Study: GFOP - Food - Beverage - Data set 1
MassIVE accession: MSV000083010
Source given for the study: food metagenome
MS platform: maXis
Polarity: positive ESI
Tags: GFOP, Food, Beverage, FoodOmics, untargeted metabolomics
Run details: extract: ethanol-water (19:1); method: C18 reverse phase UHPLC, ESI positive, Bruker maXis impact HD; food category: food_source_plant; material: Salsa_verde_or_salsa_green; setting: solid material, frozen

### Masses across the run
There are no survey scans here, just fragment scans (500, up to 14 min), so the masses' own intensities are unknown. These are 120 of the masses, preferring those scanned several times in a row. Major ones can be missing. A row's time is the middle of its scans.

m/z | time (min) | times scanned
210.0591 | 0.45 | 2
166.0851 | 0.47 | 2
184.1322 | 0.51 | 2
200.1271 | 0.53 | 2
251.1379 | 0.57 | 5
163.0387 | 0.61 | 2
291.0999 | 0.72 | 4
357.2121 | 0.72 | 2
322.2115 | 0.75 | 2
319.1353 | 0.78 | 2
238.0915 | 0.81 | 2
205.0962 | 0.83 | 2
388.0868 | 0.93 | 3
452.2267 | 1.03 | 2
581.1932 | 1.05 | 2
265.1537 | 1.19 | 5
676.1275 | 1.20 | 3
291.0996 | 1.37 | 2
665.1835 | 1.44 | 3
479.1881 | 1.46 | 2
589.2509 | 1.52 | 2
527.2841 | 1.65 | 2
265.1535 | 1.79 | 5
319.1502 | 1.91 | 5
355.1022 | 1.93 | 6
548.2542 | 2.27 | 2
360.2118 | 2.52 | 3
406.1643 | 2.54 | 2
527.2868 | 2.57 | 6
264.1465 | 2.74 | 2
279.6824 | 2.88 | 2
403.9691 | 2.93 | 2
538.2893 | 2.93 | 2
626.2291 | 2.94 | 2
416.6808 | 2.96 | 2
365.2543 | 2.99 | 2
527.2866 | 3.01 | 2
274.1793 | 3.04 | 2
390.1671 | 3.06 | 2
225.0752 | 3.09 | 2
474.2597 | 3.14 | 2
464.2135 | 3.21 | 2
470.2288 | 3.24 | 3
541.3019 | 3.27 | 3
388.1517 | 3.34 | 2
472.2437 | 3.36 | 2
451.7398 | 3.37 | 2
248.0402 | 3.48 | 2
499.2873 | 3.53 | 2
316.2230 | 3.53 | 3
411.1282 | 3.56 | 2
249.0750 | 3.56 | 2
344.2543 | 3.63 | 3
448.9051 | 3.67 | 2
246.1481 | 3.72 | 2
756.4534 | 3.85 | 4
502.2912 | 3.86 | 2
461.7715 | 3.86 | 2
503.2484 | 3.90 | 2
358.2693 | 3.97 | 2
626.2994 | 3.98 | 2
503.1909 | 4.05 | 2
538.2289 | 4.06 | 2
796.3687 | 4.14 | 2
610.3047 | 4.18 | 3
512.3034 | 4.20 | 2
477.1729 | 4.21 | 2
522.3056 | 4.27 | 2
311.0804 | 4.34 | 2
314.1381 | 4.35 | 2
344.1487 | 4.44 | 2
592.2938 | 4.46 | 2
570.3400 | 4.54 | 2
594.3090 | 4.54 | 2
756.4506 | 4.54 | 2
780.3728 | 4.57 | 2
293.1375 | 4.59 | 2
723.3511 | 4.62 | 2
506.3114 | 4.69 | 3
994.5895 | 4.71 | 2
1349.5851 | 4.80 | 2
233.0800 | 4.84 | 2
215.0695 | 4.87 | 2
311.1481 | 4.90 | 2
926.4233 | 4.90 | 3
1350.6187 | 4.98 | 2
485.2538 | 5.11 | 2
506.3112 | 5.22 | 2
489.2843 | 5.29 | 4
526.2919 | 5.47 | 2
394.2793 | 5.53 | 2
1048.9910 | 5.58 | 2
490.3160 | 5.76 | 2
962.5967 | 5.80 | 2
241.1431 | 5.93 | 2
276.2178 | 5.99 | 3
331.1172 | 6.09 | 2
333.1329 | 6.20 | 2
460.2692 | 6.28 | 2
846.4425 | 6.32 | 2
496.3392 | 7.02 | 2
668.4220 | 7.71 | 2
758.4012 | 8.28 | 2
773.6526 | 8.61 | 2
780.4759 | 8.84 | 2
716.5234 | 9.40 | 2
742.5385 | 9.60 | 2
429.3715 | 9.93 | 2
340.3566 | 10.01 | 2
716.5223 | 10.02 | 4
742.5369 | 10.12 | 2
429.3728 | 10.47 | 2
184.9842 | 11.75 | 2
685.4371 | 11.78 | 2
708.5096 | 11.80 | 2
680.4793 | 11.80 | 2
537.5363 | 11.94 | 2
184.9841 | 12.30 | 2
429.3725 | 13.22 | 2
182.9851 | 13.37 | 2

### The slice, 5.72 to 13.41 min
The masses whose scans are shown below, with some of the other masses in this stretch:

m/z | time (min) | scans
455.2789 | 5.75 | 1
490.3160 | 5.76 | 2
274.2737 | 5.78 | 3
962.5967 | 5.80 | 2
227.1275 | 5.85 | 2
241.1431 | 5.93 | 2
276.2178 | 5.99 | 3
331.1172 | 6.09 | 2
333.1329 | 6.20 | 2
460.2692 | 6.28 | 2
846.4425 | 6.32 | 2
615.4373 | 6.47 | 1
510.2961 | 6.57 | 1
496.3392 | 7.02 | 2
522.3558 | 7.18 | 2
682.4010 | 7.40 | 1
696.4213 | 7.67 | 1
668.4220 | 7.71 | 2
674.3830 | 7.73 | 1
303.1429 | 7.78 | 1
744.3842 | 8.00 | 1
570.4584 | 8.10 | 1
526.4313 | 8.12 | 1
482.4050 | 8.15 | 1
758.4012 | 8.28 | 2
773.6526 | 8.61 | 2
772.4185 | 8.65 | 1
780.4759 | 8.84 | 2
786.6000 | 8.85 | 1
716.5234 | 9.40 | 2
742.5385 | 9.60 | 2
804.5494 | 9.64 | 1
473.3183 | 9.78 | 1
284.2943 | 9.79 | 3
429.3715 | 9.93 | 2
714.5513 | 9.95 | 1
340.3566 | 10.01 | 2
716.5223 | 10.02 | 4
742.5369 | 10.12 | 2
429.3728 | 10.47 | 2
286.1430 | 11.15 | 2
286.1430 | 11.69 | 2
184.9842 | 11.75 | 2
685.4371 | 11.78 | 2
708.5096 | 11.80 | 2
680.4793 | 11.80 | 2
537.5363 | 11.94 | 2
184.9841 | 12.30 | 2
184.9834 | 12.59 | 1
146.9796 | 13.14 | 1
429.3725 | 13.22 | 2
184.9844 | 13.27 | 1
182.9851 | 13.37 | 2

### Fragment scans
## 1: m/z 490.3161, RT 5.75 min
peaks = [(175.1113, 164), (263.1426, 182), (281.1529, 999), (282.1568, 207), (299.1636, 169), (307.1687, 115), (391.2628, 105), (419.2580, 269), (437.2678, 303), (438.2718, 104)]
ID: Ion C28H44NO6+, likely [M+NH4]+ of C28H40O6; structure open. Estimated probability 0.94.
Fragment ions:
  175.1113 = C12H15O+
  263.1426 = C19H19O+
  299.1636 = C19H23O3+ (loss of C9H21NO3)
  391.2628 = C27H35O2+
  419.2580 = C28H35O3+
  437.2678 = C28H37O4+ (loss of 2 H2O + NH3)

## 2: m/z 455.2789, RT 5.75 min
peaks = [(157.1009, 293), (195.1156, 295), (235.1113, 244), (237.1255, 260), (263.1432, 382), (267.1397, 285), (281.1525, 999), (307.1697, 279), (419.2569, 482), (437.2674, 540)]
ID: Elutes with scan 1, and the two masses fit one molecule, C28H40O6, as [M+NH4]+ there and [M+H-H2O]+ here. So this ion is probably C28H39O5+.
Fragment ions:
  157.1009 = C12H13+
  195.1156 = C15H15+
  235.1113 = C17H15O+
  237.1255 = C17H17O+
  263.1432 = C19H19O+ (loss of C9H20O4)
  281.1525 = C19H21O2+ (loss of C9H18O3)
  307.1697 = C21H23O2+ (loss of C7H16O3)
  419.2569 = C28H35O3+ (loss of 2 H2O)
  437.2674 = C28H37O4+ (loss of H2O)

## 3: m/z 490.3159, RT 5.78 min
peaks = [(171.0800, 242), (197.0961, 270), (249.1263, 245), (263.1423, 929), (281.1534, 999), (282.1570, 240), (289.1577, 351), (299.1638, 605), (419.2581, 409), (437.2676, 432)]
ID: Ion C28H44NO6+, likely [M+NH4]+ of C28H40O6; structure open. Estimated probability 1.00.
Possible structures for C28H40O6 [M+NH4]+ (probability):
  CC1CC(C(C)C2(O)CCC3C4C5OC5C5(O)CC=CC(=O)C5(C)C4CCC32C)OC(=O)C1C, p=21%
  Vamonolide, CC1CC(C(C)C2CCC3(O)C4C5OC5C5(O)CC=CC(=O)C5(C)C4CCC23C)OC(=O)C1C, p=7%
  CC(C1CC(C)(O)C(C)C(=O)O1)C1CCC2C3C4OC4C4(O)CC=CC(=O)C4(C)C3CCC12C, p=3%
  something else, p=69%
Fragment ions:
  171.0800 = C12H11O+
  197.0961 = C14H13O+
  249.1263 = C18H17O+
  263.1423 = C19H19O+
  299.1638 = C19H23O3+ (loss of C9H21NO3)
  419.2581 = C28H35O3+
  437.2676 = C28H37O4+ (loss of 2 H2O + NH3)

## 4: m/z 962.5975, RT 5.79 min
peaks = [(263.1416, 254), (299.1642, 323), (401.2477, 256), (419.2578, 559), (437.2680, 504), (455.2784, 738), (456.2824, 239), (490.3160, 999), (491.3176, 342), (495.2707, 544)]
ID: Elutes with scan 1, and the two masses fit one molecule, C28H40O6, as [M+NH4]+ there and [2M+NH4]+ here. So this ion is probably C56H84NO12+.
Fragment ions:
  263.1416 = C19H19O+
  299.1642 = C19H23O3+
  401.2477 = C28H33O2+
  419.2578 = C28H35O3+
  437.2680 = C28H37O4+
  455.2784 = C28H39O5+
  490.3160 = C28H44NO6+
  495.2707 = C30H39O6+

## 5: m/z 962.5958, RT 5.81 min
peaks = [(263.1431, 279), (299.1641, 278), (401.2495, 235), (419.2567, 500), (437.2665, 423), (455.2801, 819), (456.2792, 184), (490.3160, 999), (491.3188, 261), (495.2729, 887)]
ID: Comes out with scan 1, and the two masses fit one molecule, C28H40O6, as [M+NH4]+ there and [2M+NH4]+ here. So this ion is probably C56H84NO12+.
Fragment ions:
  263.1431 = C19H19O+
  299.1641 = C19H23O3+
  401.2495 = C21H37O7+
  419.2567 = C28H35O3+
  437.2665 = C28H37O4+
  456.2792 = C20H42NO10+
  490.3160 = C28H44NO6+
  495.2729 = C30H39O6+

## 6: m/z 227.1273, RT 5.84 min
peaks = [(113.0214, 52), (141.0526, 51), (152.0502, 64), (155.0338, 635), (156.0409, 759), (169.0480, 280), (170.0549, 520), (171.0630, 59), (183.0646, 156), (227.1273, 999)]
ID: Likely Allixin, CCCCCc1oc(C)c(OC)c(=O)c1O (C12H18O4, [M+H]+). Estimated probability 0.73. Likely class: Pyrans.
Possible structures for C12H18O4 [M+H]+ (probability):
  Allixin, CCCCCc1oc(C)c(OC)c(=O)c1O, p=73%
  3-butyl-4,5-dimethoxybenzene-1,2-diol, CCCCc1c(O)c(O)cc(OC)c1OC, p=3%
  something else, p=24%
Fragment ions:
  155.0338 = C7H7O4+ (*c1oc(C)c(OC)c(=O)c1O)
  156.0409 = C7H8O4+•
  169.0480 = C8H9O4+ (*Cc1oc(C)c(OC)c(=O)c1O)
  183.0646 = C9H11O4+ (loss of C3H8)
  227.1273 = C12H19O4+ precursor

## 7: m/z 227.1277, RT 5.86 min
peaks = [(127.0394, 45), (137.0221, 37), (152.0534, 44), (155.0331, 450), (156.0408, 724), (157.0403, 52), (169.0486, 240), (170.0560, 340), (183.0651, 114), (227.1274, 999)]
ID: Likely Allixin, CCCCCc1oc(C)c(OC)c(=O)c1O (C12H18O4, [M+H]+). Estimated probability 0.72.
Possible structures for C12H18O4 [M+H]+ (probability):
  Allixin, CCCCCc1oc(C)c(OC)c(=O)c1O, p=72%
  3-butyl-4,5-dimethoxybenzene-1,2-diol, CCCCc1c(O)c(O)cc(OC)c1OC, p=3%
  something else, p=25%
Fragment ions:
  127.0394 = C6H7O3+ (loss of C6H12O)
  155.0331 = C7H7O4+ (*c1oc(C)c(OC)c(=O)c1O)
  156.0408 = C7H8O4+•
  169.0486 = C8H9O4+ (*Cc1oc(C)c(OC)c(=O)c1O)
  170.0560 = C8H10O4+•
  183.0651 = C9H11O4+ (loss of C3H8)
  227.1274 = C12H19O4+ precursor

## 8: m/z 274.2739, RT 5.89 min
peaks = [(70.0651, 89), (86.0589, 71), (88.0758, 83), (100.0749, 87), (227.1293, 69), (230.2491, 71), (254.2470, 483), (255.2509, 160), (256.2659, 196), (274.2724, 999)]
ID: The ion is C16H36NO2+.

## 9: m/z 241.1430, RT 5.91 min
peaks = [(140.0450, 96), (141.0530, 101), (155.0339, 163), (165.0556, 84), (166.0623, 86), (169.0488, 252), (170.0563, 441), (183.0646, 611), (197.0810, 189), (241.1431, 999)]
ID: Ion C13H21O4+, likely [M+H]+ of C13H20O4; structure open. Estimated probability 0.98.
Possible structures for C13H20O4 [M+H]+ (probability):
  3,4,5-trimethoxy-2-(2-methylpropyl)phenol, COc1cc(O)c(CC(C)C)c(OC)c1OC, p=7%
  3,5-dimethoxy-2-methyl-6-pentylpyran-4-one, CCCCCc1oc(C)c(OC)c(=O)c1OC (in silico), p=5%
  something else, p=88%
Fragment ions:
  140.0450 = C7H8O3+•
  141.0530 = C7H9O3+ (loss of C6H12O)
  155.0339 = C7H7O4+ (loss of C6H14)
  166.0623 = C9H10O3+•
  169.0488 = C8H9O4+ (loss of C5H12)
  170.0563 = C8H10O4+•
  183.0646 = C9H11O4+ (loss of C4H10)
  197.0810 = C10H13O4+ (loss of C3H8)
  241.1431 = C13H21O4+ precursor

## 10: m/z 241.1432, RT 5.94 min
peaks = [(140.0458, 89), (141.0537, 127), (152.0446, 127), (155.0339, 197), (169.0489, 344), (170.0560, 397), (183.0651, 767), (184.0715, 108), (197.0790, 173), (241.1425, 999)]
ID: Ion C13H21O4+, likely [M+H]+ of C13H20O4; structure open. Estimated probability 0.97.
Possible structures for C13H20O4 [M+H]+ (probability):
  3,4,5-trimethoxy-2-(2-methylpropyl)phenol, COc1cc(O)c(CC(C)C)c(OC)c1OC, p=7%
  3,5-dimethoxy-2-methyl-6-pentylpyran-4-one, CCCCCc1oc(C)c(OC)c(=O)c1OC (in silico), p=5%
  something else, p=88%
Fragment ions:
  140.0458 = C7H8O3+•
  141.0537 = C7H9O3+ (loss of C6H12O)
  155.0339 = C7H7O4+ (loss of C6H14)
  169.0489 = C8H9O4+ (loss of C5H12)
  170.0560 = C8H10O4+•
  183.0651 = C9H11O4+ (loss of C4H10)
  197.0790 = C10H13O4+ (loss of C3H8)
  241.1425 = C13H21O4+ precursor

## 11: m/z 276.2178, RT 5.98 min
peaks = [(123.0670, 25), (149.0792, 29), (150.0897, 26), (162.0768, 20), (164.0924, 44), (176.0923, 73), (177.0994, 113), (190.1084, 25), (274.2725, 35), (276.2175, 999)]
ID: C15H25N5, seen as [M+H]+. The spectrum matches Ametoctradin, CCCCCCCCc1c(CC)nc2ncnn2c1N (MSI level 2). A positional isomer or stereoisomer could give the same spectrum.
Fragment ions:
  123.0670 = C5H7N4+ (loss of C10H19N)
  150.0897 = C7H10N4+•
  162.0768 = C7H8N5+ (*c1c(CC)nc2ncnn2c1N)
  164.0924 = C7H10N5+ (*c1c(CC)nc2ncnn2c1N)
  176.0923 = C8H10N5+ (*Cc1c(CC)nc2ncnn2c1N)
  177.0994 = C8H11N5+•
  190.1084 = C9H12N5+ (*CCc1c(CC)nc2ncnn2c1N)
  276.2175 = C15H26N5+ precursor

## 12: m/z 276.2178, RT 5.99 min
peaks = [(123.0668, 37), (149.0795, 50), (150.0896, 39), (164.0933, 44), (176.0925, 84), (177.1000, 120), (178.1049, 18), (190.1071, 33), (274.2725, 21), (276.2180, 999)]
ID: [M+H]+ of Ametoctradin (C15H25N5); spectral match. CCCCCCCCc1c(CC)nc2ncnn2c1N.
Fragment ions:
  123.0668 = C5H7N4+ (loss of C10H19N)
  150.0896 = C7H10N4+•
  164.0933 = C7H10N5+ (*c1c(CC)nc2ncnn2c1N)
  176.0925 = C8H10N5+ (*Cc1c(CC)nc2ncnn2c1N)
  177.1000 = C8H11N5+•
  190.1071 = C9H12N5+ (*CCc1c(CC)nc2ncnn2c1N)
  276.2180 = C15H26N5+ precursor

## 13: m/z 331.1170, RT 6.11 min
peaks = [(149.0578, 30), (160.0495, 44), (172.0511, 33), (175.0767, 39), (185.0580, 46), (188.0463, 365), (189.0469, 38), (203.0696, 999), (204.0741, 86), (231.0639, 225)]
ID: Ion C18H19O6+, likely [M+H]+ of C18H18O6; structure open. Estimated probability 0.94.
Fragment ions:
  185.0580 = C12H9O2+ (loss of C6H10O4)
  188.0463 = C11H8O3+•
  203.0696 = C12H11O3+ (loss of C6H8O3)
  231.0639 = C13H11O4+ (loss of C5H8O2)

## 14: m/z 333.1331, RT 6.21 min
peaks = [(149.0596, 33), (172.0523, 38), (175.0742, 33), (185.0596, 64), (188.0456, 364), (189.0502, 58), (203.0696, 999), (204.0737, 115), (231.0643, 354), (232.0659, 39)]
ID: Ion C18H21O6+, likely [M+H]+ of C18H20O6; structure open. Estimated probability 0.97.
Fragment ions:
  185.0596 = C12H9O2+ (loss of C6H12O4)
  188.0456 = C11H8O3+•
  203.0696 = C12H11O3+ (loss of C6H10O3)
  231.0643 = C13H11O4+ (loss of C5H10O2)

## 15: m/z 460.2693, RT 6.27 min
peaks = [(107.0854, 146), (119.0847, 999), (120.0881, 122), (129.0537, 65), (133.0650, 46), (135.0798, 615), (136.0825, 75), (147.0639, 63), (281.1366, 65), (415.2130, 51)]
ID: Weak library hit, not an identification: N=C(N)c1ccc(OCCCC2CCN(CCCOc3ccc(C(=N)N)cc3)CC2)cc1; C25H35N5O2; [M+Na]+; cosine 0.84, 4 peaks. No confident formula. By mass alone: 119.0847 C9H11+, 107.0854 C8H11+.

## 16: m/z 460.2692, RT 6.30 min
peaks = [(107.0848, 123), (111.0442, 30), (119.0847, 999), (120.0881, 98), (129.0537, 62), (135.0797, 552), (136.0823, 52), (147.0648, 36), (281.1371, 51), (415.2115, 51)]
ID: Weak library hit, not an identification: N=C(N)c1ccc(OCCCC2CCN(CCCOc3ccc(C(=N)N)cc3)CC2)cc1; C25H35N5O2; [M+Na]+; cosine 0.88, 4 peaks. No confident formula. By mass alone: 119.0847 C9H11+, 107.0848 C8H11+.

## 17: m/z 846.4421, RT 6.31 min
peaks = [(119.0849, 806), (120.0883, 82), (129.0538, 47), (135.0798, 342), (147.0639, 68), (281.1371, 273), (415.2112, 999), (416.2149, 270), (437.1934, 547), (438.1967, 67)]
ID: Tentative composition C48H64NO12+. Another ion of the same compound would help confirm this. Estimated probability 0.67.
Fragment ions:
  119.0849 = C9H11+
  129.0538 = C6H9O3+
  135.0798 = C9H11O+
  147.0639 = C6H11O4+
  281.1371 = C15H21O5+
  415.2112 = C24H31O6+
  437.1934 = C26H29O6+

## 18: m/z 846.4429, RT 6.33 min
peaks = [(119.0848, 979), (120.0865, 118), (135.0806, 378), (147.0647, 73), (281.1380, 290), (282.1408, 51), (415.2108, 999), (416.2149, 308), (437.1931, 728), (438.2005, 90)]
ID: Tentative composition C48H64NO12+. Another ion of the same compound would help confirm this. Estimated probability 0.68.
Fragment ions:
  119.0848 = C9H11+
  135.0806 = C9H11O+
  147.0647 = C6H11O4+
  281.1380 = C15H21O5+
  415.2108 = C24H31O6+
  437.1931 = C26H29O6+

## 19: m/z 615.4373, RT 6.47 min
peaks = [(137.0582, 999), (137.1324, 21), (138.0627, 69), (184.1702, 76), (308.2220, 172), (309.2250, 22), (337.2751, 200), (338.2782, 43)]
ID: The ion is C36H59N2O6+. Estimated probability 1.00. Likely class: Phenols.
Fragment ions:
  137.0582 = C8H9O2+
  308.2220 = C18H30NO3+
  337.2751 = C24H35N+•

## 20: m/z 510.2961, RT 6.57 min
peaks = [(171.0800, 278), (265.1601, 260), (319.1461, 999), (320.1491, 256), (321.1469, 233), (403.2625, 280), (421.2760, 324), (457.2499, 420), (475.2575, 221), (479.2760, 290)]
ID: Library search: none. No confident formula. Precursor loses H2O + NH3 to 475.2575.

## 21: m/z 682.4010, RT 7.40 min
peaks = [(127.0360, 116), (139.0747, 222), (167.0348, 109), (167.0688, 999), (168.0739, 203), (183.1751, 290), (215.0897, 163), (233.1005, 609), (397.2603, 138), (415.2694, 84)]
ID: Tentative composition C32H60NO14+. Estimated probability 0.66.
Fragment ions:
  139.0747 = C8H11O2+
  167.0688 = C9H11O3+
  215.0897 = C10H15O5+
  233.1005 = C10H17O6+
  415.2694 = C22H39O7+

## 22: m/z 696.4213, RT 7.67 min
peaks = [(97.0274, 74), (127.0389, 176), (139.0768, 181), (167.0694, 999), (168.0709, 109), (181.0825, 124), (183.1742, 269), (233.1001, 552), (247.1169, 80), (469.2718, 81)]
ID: Tentative composition C35H64NNaO9P+. Another ion of the same compound would help confirm this. Estimated probability 0.56.
Fragment ions:
  97.0274 = C5H5O2+
  127.0389 = C6H7O3+
  167.0694 = C9H11O3+
  181.0825 = C8H14NaO3+
  183.1742 = C12H23O+
  233.1001 = C10H17O6+
  247.1169 = C11H19O6+

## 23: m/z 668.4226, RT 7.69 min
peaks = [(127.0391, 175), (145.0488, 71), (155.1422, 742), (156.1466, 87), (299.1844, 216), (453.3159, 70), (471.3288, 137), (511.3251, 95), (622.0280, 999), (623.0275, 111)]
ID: Ion C32H62NO13+, likely [M+NH4]+ of C32H58O13; structure open. Estimated probability 0.99.
Possible structures for C32H58O13 [M+NH4]+ (probability):
  CCCCCCCCCC(=O)OC1C(OC2(CO)OC(CO)C(O)C2O)OC(CO)C(O)C1OC(=O)CCCCCCCCC (in silico), p=8%
  CCCCCCCCCC(=O)OCC1(OC2OC(CO)C(O)C(O)C2O)OC(CO)C(O)C1OC(=O)CCCCCCCCC, p=4%
  something else, p=88%
Fragment ions:
  127.0391 = C6H7O3+
  145.0488 = C6H9O4+
  155.1422 = C10H19O+
  299.1844 = C16H27O5+
  471.3288 = C26H47O7+ (loss of C6H15NO6)

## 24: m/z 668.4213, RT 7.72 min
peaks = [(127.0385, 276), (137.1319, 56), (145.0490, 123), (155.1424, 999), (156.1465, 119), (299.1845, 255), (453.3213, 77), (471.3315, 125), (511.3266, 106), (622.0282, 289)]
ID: Ion C32H62NO13+, likely [M+NH4]+ of C32H58O13; structure open. Estimated probability 0.98.
Possible structures for C32H58O13 [M+NH4]+ (probability):
  CCCCCCCCCC(=O)OC1C(OC2(CO)OC(CO)C(O)C2O)OC(CO)C(O)C1OC(=O)CCCCCCCCC (in silico), p=8%
  CCCCCCCCCC(=O)OCC1(OC2OC(CO)C(O)C(O)C2O)OC(CO)C(O)C1OC(=O)CCCCCCCCC, p=4%
  something else, p=88%
Fragment ions:
  127.0385 = C6H7O3+
  137.1319 = C10H17+
  145.0490 = C6H9O4+
  155.1424 = C10H19O+
  299.1845 = C16H27O5+

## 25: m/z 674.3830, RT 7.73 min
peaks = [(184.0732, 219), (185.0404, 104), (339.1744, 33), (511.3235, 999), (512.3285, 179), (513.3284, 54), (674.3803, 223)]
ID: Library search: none. Ranked ion formulas (unconfirmed): C35H57NNaO10+, score 0.13.

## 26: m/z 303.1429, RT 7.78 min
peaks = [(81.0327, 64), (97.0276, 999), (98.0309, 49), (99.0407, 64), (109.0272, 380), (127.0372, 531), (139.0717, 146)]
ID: Tentative composition C14H23O7+. Estimated probability 0.77.
Fragment ions:
  81.0327 = C5H5O+
  97.0276 = C5H5O2+
  109.0272 = C6H5O2+ (loss of C8H18O5)
  127.0372 = C6H7O3+ (loss of C8H16O4)

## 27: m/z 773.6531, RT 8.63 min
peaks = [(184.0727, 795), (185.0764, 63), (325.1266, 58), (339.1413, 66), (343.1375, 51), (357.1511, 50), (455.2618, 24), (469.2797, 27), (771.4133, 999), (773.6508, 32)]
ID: [M+H]+ of SM 39:1;O2, C44H89N2O6P (rule-based lipid annotation). Only the total of carbons and double bonds is known.
Fragment ions:
  184.0727 = C5H15NO4P+
  773.6508 = C44H90N2O6P+ precursor

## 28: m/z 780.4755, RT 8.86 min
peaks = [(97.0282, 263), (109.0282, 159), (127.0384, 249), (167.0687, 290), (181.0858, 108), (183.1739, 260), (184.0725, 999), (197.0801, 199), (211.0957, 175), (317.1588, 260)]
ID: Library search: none. No confident formula. By mass alone: 109.0282 C6H5O2+, 97.0282 C5H5O2+.

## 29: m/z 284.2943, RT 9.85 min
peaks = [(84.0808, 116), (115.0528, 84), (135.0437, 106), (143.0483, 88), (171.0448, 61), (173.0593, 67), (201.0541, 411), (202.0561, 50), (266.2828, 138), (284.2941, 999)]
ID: Ion C18H38NO+, likely [M+H]+ of C18H37NO; structure open.

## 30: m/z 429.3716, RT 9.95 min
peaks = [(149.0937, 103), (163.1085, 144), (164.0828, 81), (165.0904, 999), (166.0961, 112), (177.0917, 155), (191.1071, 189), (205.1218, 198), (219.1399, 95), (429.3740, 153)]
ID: The ion is C29H49O2+. A better scan would help confirm this. Estimated probability 0.96.
Fragment ions:
  165.0904 = C10H13O2+
  205.1218 = C13H17O2+
  429.3740 = C29H49O2+ precursor

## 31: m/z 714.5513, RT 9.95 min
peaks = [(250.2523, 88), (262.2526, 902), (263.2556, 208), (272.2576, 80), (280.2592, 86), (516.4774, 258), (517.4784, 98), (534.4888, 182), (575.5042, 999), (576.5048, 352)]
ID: Tentatively the lipid HexCer 34:2;O3 (C40H75NO9, [M+H]+). Estimated probability 0.53.
Fragment ions:
  250.2523 = C17H32N+
  262.2526 = C18H32N+
  272.2576 = C16H34NO2+
  516.4774 = C34H62NO2+ (loss of C6H14O7)
  534.4888 = C34H64NO3+ (loss of C6H12O6)
  575.5042 = C37H67O4+ (loss of C3H9NO5)

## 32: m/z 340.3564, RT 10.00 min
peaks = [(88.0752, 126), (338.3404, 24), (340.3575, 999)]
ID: Ion C22H46NO+, likely [M+H]+ of C22H45NO; structure open. Estimated probability 0.93.
Possible structures for C22H45NO [M+H]+ (probability):
  4-octadecylmorpholine, CCCCCCCCCCCCCCCCCCN1CCOCC1, p=15%
  N-octadecylbutanamide, CCCCCCCCCCCCCCCCCCNC(=O)CCC, p=4%
  something else, p=81%
Fragment ions:
  88.0752 = C4H10NO+
  340.3575 = C22H46NO+ precursor

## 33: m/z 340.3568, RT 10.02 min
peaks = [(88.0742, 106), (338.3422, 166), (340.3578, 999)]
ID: Ion C22H46NO+, likely [M+H]+ of C22H45NO; structure open.

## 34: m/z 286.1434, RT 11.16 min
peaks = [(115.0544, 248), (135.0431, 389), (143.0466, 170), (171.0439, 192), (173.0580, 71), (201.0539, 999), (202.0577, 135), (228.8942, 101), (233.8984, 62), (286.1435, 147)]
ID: The ion is C17H20NO3+. A better scan would help confirm this. Estimated probability 0.97.
Fragment ions:
  115.0544 = C9H7+ (loss of C8H13NO3)
  135.0431 = C8H7O2+ (loss of C9H13NO)
  171.0439 = C11H7O2+ (loss of C6H13NO)
  173.0580 = C11H9O2+ (loss of C6H11NO)
  201.0539 = C12H9O3+ (loss of C5H11N)
  286.1435 = C17H20NO3+ precursor

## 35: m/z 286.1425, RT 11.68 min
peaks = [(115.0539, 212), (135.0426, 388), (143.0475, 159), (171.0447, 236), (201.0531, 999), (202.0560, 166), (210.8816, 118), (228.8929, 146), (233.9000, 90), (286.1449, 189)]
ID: The ion is C17H20NO3+. A better scan would help confirm this. Estimated probability 0.98.
Fragment ions:
  115.0539 = C9H7+ (loss of C8H13NO3)
  135.0426 = C8H7O2+ (loss of C9H13NO)
  143.0475 = C10H7O+ (loss of C7H13NO2)
  201.0531 = C12H9O3+ (loss of C5H11N)
  286.1449 = C17H20NO3+ precursor

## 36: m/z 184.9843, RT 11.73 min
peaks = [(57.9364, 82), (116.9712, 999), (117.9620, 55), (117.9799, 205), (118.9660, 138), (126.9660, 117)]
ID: Reads as inorganic or metal-containing ion. Estimated probability 0.80.

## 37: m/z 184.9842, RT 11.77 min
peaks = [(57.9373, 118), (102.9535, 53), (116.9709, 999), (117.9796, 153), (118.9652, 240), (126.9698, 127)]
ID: Reads as inorganic or metal-containing ion. Estimated probability 0.80.

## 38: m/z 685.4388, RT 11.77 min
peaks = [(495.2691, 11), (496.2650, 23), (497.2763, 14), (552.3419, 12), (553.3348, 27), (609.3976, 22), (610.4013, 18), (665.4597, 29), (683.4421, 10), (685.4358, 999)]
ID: Tentative composition C42H63NaO4P+. Another ion of the same compound would help confirm this.

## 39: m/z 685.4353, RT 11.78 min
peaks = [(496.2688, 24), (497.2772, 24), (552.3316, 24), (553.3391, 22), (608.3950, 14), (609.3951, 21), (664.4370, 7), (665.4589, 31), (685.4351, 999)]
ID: Tentative composition C42H63NaO4P+. Estimated probability 0.84. Likely class: Organic phosphoric acids and derivatives. Another ion of the same compound would help confirm this.

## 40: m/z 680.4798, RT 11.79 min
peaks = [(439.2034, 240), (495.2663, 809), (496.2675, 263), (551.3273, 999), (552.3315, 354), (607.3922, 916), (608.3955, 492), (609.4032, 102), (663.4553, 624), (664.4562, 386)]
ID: Likely Tris(2,4-di-tert-butylphenyl)phosphate, CC(C)(C)c1ccc(OP(=O)(Oc2ccc(C(C)(C)C)cc2C(C)(C)C)Oc2ccc(C(C)(C)C)cc2C(C)(C)C)c(C(C)(C)C)c1 (C42H63O4P, [M+NH4]+). Estimated probability 0.80.
Possible structures for C42H63O4P [M+NH4]+ (probability):
  Tris(2,4-di-tert-butylphenyl)phosphate, CC(C)(C)c1ccc(OP(=O)(Oc2ccc(C(C)(C)C)cc2C(C)(C)C)Oc2ccc(C(C)(C)C)cc2C(C)(C)C)c(C(C)(C)C)c1, p=80%
  something else, p=20%
Fragment ions:
  439.2034 = C26H32O4P+
  495.2663 = C30H40O4P+ (loss of C12H27N)
  551.3273 = C34H48O4P+ (loss of C8H19N)
  608.3955 = C38H57O4P+•
  609.4032 = C38H58O4P+ (loss of C4H9N)
  664.4562 = C42H65O4P+•

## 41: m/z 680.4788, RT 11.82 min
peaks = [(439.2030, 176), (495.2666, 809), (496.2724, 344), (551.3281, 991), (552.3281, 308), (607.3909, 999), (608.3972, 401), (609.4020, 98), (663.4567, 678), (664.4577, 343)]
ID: Likely Tris(2,4-di-tert-butylphenyl)phosphate, CC(C)(C)c1ccc(OP(=O)(Oc2ccc(C(C)(C)C)cc2C(C)(C)C)Oc2ccc(C(C)(C)C)cc2C(C)(C)C)c(C(C)(C)C)c1 (C42H63O4P, [M+NH4]+). Estimated probability 0.80.
Possible structures for C42H63O4P [M+NH4]+ (probability):
  Tris(2,4-di-tert-butylphenyl)phosphate, CC(C)(C)c1ccc(OP(=O)(Oc2ccc(C(C)(C)C)cc2C(C)(C)C)Oc2ccc(C(C)(C)C)cc2C(C)(C)C)c(C(C)(C)C)c1, p=80%
  something else, p=20%
Fragment ions:
  439.2030 = C26H32O4P+
  495.2666 = C30H40O4P+ (loss of C12H27N)
  551.3281 = C34H48O4P+ (loss of C8H19N)
  607.3909 = C38H56O4P+ (loss of C4H11N)
  664.4577 = C42H65O4P+•

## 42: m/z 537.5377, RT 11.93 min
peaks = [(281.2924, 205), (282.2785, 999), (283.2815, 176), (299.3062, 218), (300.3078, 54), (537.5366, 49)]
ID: Tentatively N-[2-(hexadecanoylamino)ethyl]hexadecanamide, CCCCCCCCCCCCCCCC(=O)NCCNC(=O)CCCCCCCCCCCCCCC or a related isomer (C34H68N2O2, [M+H]+). Estimated probability 0.68. Likely class: Fatty Acyls.
Fragment ions:
  281.2924 = C18H37N2+
  282.2785 = C18H36NO+
  537.5366 = C34H69N2O2+ precursor

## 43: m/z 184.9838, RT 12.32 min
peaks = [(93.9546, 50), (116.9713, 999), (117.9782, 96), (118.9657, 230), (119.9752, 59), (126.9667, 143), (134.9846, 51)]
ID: Reads as inorganic or metal-containing ion. Estimated probability 0.80.

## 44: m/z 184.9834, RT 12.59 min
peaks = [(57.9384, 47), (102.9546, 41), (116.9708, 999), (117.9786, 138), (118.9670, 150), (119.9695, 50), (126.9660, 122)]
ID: Reads as inorganic or metal-containing ion. Estimated probability 0.80.

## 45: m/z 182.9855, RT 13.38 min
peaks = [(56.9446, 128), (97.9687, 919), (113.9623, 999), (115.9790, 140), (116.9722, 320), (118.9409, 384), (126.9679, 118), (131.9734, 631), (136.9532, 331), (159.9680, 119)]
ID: Reads as inorganic or metal-containing ion. Estimated probability 0.80.

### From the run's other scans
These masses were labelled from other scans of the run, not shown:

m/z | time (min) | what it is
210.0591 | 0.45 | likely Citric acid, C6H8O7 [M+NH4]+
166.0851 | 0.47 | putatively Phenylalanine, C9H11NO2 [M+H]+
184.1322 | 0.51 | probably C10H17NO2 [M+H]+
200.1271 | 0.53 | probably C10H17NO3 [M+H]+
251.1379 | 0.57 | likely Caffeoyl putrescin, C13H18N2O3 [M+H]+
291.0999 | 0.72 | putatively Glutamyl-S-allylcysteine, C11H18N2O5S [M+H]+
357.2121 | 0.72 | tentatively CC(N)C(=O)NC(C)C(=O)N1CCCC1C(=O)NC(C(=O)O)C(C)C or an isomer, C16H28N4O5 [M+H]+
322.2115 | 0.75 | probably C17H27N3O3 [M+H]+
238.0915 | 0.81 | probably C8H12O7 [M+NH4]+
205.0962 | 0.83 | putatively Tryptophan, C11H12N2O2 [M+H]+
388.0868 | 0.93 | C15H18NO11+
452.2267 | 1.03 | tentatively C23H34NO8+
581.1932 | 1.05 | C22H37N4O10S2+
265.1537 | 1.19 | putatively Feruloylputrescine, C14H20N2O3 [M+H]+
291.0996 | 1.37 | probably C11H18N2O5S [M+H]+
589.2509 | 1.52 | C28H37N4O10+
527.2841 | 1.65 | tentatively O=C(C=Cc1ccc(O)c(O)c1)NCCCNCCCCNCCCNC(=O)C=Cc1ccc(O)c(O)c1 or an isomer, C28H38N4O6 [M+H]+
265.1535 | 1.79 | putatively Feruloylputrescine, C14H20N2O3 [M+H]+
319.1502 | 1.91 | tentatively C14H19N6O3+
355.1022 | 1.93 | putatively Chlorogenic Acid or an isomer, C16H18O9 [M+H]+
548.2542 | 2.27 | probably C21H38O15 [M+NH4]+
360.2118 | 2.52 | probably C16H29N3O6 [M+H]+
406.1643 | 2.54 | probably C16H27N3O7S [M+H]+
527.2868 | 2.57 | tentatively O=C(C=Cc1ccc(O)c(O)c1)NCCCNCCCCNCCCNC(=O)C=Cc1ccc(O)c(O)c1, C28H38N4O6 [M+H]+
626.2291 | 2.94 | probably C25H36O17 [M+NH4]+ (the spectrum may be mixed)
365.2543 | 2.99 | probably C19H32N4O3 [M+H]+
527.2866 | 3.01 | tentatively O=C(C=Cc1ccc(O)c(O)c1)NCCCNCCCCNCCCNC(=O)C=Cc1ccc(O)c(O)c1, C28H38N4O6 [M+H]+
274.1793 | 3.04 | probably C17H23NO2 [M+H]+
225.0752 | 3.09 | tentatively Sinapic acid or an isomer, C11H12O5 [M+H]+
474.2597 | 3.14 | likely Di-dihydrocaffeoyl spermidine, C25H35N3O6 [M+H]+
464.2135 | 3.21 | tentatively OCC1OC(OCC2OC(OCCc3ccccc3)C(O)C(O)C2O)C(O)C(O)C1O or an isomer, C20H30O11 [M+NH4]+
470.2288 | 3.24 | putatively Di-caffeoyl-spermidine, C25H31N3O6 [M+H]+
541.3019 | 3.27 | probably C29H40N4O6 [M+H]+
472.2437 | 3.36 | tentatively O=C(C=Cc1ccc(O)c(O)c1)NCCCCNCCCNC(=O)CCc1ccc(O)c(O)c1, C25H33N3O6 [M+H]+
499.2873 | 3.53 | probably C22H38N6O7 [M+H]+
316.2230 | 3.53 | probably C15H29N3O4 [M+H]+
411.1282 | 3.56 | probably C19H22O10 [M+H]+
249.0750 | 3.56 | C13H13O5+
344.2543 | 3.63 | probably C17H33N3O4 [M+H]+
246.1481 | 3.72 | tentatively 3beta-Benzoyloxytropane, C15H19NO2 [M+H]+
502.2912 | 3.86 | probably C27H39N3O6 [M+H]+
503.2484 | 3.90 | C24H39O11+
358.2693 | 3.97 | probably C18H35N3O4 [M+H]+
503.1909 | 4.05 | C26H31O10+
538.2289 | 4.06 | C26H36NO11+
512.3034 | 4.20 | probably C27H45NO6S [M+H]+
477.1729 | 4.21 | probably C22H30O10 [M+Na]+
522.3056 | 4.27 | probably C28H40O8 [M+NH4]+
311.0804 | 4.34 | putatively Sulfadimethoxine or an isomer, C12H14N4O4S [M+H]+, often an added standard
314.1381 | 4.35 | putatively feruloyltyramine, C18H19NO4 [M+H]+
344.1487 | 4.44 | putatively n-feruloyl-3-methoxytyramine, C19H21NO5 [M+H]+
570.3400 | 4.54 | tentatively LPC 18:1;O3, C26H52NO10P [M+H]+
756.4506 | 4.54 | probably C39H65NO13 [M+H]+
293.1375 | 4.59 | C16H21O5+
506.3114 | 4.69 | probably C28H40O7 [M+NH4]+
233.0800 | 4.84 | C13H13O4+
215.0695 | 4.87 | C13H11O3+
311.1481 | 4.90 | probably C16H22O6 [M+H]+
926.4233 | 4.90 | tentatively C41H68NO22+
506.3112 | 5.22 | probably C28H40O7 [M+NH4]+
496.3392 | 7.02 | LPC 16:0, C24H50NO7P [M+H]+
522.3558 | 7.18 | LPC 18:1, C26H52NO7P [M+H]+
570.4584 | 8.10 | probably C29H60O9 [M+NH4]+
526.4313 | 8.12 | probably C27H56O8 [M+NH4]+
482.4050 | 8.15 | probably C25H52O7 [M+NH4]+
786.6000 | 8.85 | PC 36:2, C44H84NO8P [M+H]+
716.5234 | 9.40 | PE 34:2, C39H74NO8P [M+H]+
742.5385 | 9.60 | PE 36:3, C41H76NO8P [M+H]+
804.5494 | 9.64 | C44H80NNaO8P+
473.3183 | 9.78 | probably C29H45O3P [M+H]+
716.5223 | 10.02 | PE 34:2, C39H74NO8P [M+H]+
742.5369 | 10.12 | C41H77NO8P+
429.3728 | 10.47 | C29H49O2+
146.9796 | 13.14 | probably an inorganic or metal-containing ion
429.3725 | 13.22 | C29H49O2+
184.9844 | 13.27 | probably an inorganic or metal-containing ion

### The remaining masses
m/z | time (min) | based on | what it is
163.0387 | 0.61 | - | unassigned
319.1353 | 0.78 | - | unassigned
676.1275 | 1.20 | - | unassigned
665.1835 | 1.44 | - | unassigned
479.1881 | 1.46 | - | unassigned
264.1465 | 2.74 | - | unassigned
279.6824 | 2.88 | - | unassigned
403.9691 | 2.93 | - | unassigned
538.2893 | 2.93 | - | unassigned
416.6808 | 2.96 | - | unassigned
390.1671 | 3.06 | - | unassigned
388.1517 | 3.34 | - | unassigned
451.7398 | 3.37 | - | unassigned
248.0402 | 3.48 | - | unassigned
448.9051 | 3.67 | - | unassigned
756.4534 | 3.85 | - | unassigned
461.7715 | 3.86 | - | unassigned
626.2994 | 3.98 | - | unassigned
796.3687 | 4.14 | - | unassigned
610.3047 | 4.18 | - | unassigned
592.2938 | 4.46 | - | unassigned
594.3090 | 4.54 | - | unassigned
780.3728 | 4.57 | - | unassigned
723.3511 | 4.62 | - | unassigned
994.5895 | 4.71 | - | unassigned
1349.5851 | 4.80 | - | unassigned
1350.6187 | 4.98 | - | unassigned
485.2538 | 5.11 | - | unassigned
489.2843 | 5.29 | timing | probably [M+H]+ of the molecule that gives 506.3112 (C28H40O7)
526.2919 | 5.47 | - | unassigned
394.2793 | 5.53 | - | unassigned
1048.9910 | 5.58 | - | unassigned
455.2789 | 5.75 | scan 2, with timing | probably [M+H-H2O]+ of the molecule that gives 490.3160 (C28H40O6)
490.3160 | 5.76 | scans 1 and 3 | probably C28H40O6 [M+NH4]+
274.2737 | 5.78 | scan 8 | probably C16H36NO2+
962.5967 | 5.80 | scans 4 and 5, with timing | probably [2M+NH4]+ of the molecule that gives 490.3160 (C28H40O6)
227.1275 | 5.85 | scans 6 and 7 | likely Allixin, C12H18O4 [M+H]+
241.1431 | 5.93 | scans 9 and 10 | probably C13H20O4 [M+H]+
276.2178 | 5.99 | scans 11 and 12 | putatively Ametoctradin, C15H25N5 [M+H]+
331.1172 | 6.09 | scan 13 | probably C18H18O6 [M+H]+
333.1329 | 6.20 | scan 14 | probably C18H20O6 [M+H]+
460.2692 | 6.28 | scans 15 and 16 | unassigned
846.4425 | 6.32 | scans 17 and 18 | tentatively C48H64NO12+
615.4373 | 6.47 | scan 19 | C36H59N2O6+
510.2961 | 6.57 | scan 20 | unassigned
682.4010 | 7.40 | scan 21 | tentatively C32H60NO14+
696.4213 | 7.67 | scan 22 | tentatively C35H64NNaO9P+
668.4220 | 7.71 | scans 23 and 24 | probably C32H58O13 [M+NH4]+
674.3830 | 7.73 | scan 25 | unassigned
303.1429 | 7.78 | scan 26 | tentatively C14H23O7+
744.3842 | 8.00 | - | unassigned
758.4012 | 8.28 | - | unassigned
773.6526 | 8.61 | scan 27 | SM 39:1;O2, C44H89N2O6P [M+H]+
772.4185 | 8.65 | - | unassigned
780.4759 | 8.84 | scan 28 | unassigned
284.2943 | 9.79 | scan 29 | probably C18H37NO [M+H]+
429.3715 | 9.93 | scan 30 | probably C29H49O2+
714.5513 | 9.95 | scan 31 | tentatively HexCer 34:2;O3, C40H75NO9 [M+H]+
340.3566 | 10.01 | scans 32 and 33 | probably C22H45NO [M+H]+
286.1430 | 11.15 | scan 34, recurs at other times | probably C17H20NO3+ (perhaps background, or a peak's tail)
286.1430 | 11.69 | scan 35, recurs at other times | probably C17H20NO3+ (perhaps background, or a peak's tail)
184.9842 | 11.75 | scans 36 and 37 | probably an inorganic or metal-containing ion
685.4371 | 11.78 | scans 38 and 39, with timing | probably [M+Na]+ of the molecule that gives 680.4793 (likely Tris(2,4-di-tert-butylphenyl)phosphate), usually a lab contaminant
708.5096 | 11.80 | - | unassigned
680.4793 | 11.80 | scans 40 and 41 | likely Tris(2,4-di-tert-butylphenyl)phosphate, C42H63O4P [M+NH4]+, usually a lab contaminant
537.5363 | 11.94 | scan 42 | tentatively N-[2-(hexadecanoylamino)ethyl]hexadecanamide or an isomer, C34H68N2O2 [M+H]+, usually a lab contaminant
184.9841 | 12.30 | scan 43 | probably an inorganic or metal-containing ion
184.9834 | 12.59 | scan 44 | probably an inorganic or metal-containing ion
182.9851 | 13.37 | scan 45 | probably an inorganic or metal-containing ion

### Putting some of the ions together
- At 5.22 min, 2 masses probably come from one molecule, C28H40O7: 506.3112 [M+NH4]+ and 489.2843 [M+H]+.
- At 5.76 min, 3 masses probably come from one molecule, C28H40O6: 490.3160 [M+NH4]+, 455.2789 [M+H-H2O]+ and 962.5967 [2M+NH4]+.
- At 11.80 min, 2 masses probably come from one molecule, likely Tris(2,4-di-tert-butylphenyl)phosphate (C42H63O4P), usually a lab contaminant: 680.4793 [M+NH4]+ and 685.4371 [M+Na]+.